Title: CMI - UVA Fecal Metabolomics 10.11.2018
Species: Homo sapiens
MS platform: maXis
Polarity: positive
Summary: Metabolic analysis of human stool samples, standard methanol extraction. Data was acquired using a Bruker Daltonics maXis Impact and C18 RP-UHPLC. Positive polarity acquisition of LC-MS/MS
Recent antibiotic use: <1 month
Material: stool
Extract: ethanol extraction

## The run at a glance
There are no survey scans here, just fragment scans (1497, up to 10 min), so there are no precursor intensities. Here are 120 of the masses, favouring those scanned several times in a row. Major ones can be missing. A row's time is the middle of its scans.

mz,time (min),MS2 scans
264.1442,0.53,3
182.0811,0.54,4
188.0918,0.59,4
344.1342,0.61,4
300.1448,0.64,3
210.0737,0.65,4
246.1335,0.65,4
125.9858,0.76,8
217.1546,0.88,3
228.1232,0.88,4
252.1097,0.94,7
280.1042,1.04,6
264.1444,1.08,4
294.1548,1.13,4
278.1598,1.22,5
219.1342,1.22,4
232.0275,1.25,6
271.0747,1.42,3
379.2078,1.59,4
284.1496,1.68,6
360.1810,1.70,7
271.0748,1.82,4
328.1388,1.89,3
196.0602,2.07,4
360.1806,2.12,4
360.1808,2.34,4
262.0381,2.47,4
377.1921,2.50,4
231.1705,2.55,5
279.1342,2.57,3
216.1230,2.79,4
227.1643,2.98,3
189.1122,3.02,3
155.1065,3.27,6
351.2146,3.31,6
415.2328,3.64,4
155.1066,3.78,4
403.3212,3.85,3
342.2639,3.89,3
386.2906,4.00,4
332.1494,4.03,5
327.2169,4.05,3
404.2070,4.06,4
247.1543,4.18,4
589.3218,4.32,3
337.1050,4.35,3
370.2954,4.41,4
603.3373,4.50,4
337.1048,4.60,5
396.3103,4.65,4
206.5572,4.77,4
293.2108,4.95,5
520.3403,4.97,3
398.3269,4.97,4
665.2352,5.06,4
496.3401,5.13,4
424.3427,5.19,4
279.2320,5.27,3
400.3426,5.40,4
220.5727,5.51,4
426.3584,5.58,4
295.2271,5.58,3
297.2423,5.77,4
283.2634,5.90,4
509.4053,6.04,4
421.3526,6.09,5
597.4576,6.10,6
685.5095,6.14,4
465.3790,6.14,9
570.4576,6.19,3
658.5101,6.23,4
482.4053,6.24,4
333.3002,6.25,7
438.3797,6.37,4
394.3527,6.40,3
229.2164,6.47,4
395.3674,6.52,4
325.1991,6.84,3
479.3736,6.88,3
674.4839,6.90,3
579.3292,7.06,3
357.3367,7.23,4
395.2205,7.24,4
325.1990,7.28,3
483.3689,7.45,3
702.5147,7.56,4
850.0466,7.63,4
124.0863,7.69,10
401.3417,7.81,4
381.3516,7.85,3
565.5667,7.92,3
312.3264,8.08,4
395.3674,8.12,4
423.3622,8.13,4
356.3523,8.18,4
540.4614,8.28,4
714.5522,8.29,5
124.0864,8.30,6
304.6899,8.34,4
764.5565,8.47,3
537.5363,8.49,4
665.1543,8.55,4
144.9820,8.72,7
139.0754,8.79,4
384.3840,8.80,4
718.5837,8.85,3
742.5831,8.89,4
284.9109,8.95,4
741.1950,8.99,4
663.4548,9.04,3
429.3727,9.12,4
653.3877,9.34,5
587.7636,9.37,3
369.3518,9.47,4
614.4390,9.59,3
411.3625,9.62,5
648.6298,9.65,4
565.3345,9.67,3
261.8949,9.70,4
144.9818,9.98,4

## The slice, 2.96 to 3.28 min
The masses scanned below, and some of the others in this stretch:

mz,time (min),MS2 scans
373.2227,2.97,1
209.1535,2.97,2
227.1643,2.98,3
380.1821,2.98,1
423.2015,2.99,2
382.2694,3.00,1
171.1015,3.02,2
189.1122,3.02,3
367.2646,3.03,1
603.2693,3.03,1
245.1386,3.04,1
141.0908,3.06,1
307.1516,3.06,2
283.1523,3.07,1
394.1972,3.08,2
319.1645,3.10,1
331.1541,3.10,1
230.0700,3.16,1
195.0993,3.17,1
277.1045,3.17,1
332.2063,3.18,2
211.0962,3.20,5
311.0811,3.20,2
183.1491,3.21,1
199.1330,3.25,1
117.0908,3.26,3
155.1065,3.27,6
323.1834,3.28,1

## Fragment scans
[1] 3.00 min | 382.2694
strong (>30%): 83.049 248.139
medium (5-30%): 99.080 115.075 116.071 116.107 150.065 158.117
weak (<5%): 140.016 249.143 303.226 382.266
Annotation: Formula candidates: C20H36N3O4+, score 0.65. If right, neutral C20H35N3O4, [M+H]+. Assuming C20H36N3O4+: assigned ions: 158.117 C8H16NO2+, 150.065 C7H8N3O+, 116.107 C6H14NO+, 116.071 C5H10NO2+, 115.075 C6H11O2+, 99.080 C6H11O+, 83.049 C5H7O+.

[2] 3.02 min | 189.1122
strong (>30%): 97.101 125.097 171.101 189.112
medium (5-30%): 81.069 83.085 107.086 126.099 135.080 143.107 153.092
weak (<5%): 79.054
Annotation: Neutral formula C9H16O4 ([M+H]+); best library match Azelaic acid, SMILES C(CCCCCCC(=O)O)C(=O)O.
Fragment ions: 83.085 C6H11+ (loss of C3H6O4); 97.101 C7H13+ (loss of C2H4O4); 107.086 C8H11+; 125.097 C8H13O+ (loss of CH2O2 + H2O); 135.080 C9H11O+ (loss of 3 H2O); 143.107 C8H15O2+ (loss of CH2O2); 153.092 C9H13O2+ (loss of 2 H2O); 171.101 C9H15O3+ (loss of H2O); 189.112 C9H17O4+ (precursor)

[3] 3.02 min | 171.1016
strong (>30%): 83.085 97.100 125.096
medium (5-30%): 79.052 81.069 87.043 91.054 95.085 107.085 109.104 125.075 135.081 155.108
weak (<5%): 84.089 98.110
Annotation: Elutes with scan 2, and together they fit one molecule, C9H16O4, as [M+H]+ there and [M+H-H2O]+ here. That would make the ion C9H15O3+.
Fragment ions: 81.069 C6H9+ (loss of C3H6O3); 83.085 C6H11+ (loss of C3H4O3); 87.043 C4H7O2+ (loss of C5H8O); 91.054 C7H7+; 95.085 C7H11+ (loss of C2H4O3); 97.100 C7H13+ (loss of C2H2O3); 107.085 C8H11+ (loss of CH2O2 + H2O); 125.096 C8H13O+ (loss of CH2O2); 135.081 C9H11O+ (loss of 2 H2O)
Possible structures for C9H14O3 [M+H]+ (probability): 3-butyl-3-methyloxolane-2,5-dione, CCCCC1(C)CC(=O)OC1=O 0.06; 4-butyloxane-2,6-dione, CCCCC1CC(=O)OC(=O)C1 0.04; none of these 0.90

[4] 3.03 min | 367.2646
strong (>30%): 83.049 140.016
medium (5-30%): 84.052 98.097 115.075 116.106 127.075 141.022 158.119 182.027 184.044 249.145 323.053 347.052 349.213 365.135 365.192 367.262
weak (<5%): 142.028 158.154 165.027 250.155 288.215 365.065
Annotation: By mass alone: 127.075 C7H11O2+, 83.049 C5H7O+.

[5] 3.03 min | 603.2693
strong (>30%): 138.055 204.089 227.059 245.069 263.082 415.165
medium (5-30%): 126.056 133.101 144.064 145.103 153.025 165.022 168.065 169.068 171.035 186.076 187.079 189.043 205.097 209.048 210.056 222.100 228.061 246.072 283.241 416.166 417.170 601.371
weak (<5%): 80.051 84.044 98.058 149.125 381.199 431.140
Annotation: By mass alone: 138.055 C7H8NO2+, 133.101 C10H13+.

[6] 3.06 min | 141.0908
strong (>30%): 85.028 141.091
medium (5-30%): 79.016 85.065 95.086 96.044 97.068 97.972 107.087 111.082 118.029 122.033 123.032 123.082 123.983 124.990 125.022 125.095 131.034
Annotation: Ion formula C8H13O2+; adduct and structure open. (p = 0.93).
Fragment ions: 85.028 C4H5O2+ (loss of C4H8); 85.065 C5H9O+ (loss of C3H4O); 95.086 C7H11+ (loss of CH2O2); 141.091 C8H13O2+ (precursor)

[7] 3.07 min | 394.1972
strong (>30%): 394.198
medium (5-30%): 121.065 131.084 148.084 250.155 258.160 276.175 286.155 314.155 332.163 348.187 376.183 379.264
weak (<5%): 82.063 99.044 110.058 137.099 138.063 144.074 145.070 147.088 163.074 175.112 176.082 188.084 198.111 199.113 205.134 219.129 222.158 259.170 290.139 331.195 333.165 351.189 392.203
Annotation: Best ion formula, uncertain: C19H28N3O6+.

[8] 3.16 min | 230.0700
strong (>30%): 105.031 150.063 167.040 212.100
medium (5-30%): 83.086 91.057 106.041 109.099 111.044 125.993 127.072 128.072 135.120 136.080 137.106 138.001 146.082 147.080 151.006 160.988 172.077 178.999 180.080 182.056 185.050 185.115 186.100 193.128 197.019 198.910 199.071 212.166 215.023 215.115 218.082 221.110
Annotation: By mass alone: 111.044 C6H7O2+, 83.086 C6H11+.

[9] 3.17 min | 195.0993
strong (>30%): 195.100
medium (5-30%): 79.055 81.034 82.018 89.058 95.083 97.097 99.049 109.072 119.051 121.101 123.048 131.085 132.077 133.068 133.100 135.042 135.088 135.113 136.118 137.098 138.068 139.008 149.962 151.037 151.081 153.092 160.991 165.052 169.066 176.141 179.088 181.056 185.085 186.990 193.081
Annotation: Best ion formula, uncertain: C9H16NaO3+. A better scan would help confirm this.

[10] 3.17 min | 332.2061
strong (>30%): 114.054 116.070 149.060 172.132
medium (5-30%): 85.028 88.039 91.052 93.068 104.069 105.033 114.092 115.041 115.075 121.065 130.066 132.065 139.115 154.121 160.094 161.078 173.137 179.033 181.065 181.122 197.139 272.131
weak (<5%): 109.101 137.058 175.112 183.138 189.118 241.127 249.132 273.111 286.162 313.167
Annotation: By mass alone: 115.075 C6H11O2+, 88.039 C3H6NO2+, 85.028 C4H5O2+.

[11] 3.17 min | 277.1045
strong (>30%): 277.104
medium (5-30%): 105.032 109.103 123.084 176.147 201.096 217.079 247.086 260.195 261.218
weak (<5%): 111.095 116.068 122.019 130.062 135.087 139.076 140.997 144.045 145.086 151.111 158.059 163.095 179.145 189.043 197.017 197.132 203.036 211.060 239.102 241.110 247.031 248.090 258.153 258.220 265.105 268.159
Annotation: By mass alone: 151.111 C10H15O+, 145.086 C7H13O3+.

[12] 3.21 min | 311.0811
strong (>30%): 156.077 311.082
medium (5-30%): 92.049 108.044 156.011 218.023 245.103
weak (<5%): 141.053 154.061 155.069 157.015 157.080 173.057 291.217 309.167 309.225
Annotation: [M+H]+ of C12H14N4O4S, probably Sulfadimethoxine, COc1cc(NS(=O)(=O)c2ccc(N)cc2)nc(OC)n1. (p = 0.78).
Fragment ions: 92.049 C6H6N+ (piece *c1ccc(N)cc1); 108.044 C6H6NO+; 154.061 C6H8N3O2+ (piece *Nc1cc(OC)nc(OC)n1); 155.069 C8H11O3+ (loss of C4H4N4OS); 156.011 C6H6NO2S+ (piece *S(=O)(=O)c1ccc(N)cc1); 156.077 C6H10N3O2+ (piece *Nc1cc(OC)nc(OC)n1); 218.023 C6H8N3O4S+ (piece *S(=O)(=O)Nc1cc(OC)nc(OC)n1); 245.103 C12H13N4O2+ (loss of H2O2S); 311.082 C12H15N4O4S+ (precursor)
Possible structures for C12H14N4O4S [M+H]+ (probability): Sulfadimethoxine, COc1cc(NS(=O)(=O)c2ccc(N)cc2)nc(OC)n1 0.78; sulphamoprine, COc1cc(OC)nc(NS(=O)(=O)c2ccc(N)cc2)n1 0.09; Sulfadoxine, COc1ncnc(NS(=O)(=O)c2ccc(N)cc2)c1OC 0.05; none of these 0.08

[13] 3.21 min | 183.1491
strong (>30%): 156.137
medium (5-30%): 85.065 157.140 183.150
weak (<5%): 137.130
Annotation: Likely formula C10H18N2O ([M+H]+, ion C10H19N2O+). A better scan would help confirm this. (p = 0.91).
Fragment ions: 85.065 C5H9O+ (loss of C5H10N2); 156.137 C9H18NO+ (loss of HCN); 183.150 C10H19N2O+ (precursor)

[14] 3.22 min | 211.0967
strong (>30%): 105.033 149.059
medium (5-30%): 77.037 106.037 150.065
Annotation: [M+H]+ of C11H14O4, probably 2-(2-Hydroxyethoxy)ethyl benzoate, O=C(OCCOCCO)c1ccccc1. (p = 0.77). Likely class: Benzene and substituted derivatives. A better scan would help confirm this.
Fragment ions: 105.033 C7H5O+ benzoyl; 149.059 C9H9O2+ (piece *CCOC(=O)c1ccccc1)
Possible structures for C11H14O4 [M+H]+ (probability): 2-(2-Hydroxyethoxy)ethyl benzoate, O=C(OCCOCCO)c1ccccc1 0.77; none of these 0.23

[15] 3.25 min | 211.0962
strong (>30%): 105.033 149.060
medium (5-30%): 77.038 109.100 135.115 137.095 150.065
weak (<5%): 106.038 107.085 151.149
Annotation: [M+H]+ of C11H14O4, probably 2-(2-Hydroxyethoxy)ethyl benzoate, O=C(OCCOCCO)c1ccccc1. A better scan would help confirm this. (p = 0.71).
Fragment ions: 77.038 C6H5+ phenyl; 105.033 C7H5O+ benzoyl; 107.085 C8H11+ (loss of C3H4O4); 109.100 C8H13+ (loss of C3H2O4); 149.060 C9H9O2+ (piece *CCOC(=O)c1ccccc1)
Possible structures for C11H14O4 [M+H]+ (probability): 2-(2-Hydroxyethoxy)ethyl benzoate, O=C(OCCOCCO)c1ccccc1 0.71; none of these 0.29

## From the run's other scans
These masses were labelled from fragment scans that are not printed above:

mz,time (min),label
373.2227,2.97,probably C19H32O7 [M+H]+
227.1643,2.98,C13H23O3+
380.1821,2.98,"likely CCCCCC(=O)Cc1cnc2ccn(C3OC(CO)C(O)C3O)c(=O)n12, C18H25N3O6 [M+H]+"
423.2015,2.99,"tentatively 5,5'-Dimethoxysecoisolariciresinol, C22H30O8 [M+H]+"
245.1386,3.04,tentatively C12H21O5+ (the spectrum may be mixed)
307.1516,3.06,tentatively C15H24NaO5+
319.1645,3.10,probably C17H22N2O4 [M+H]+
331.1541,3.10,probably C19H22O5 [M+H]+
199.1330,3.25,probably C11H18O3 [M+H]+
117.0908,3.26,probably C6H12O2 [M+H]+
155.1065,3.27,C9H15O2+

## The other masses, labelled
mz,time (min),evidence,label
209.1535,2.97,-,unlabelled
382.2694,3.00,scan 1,unlabelled
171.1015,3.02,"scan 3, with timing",probably [M+H-H2O]+ of the molecule that gives 189.1122 (putatively Azelaic acid)
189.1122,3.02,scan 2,"putatively Azelaic acid, C9H16O4 [M+H]+"
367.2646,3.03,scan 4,unlabelled
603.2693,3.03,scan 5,unlabelled
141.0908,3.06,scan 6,C8H13O2+
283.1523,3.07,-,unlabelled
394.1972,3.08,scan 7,tentatively C19H28N3O6+
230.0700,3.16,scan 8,unlabelled
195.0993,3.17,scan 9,tentatively C9H16NaO3+
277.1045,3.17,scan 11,unlabelled
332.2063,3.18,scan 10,unlabelled
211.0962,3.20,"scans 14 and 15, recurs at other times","likely 2-(2-Hydroxyethoxy)ethyl benzoate, C11H14O4 [M+H]+, usually a lab contaminant (perhaps background, or a peak's tail)"
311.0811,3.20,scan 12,"likely Sulfadimethoxine, C12H14N4O4S [M+H]+, often an added standard"
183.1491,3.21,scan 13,probably C10H18N2O [M+H]+
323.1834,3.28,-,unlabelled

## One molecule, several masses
- At 3.02 min, 2 masses probably come from one molecule, putatively Azelaic acid (C9H16O4): 189.1122 [M+H]+ and 171.1015 [M+H-H2O]+.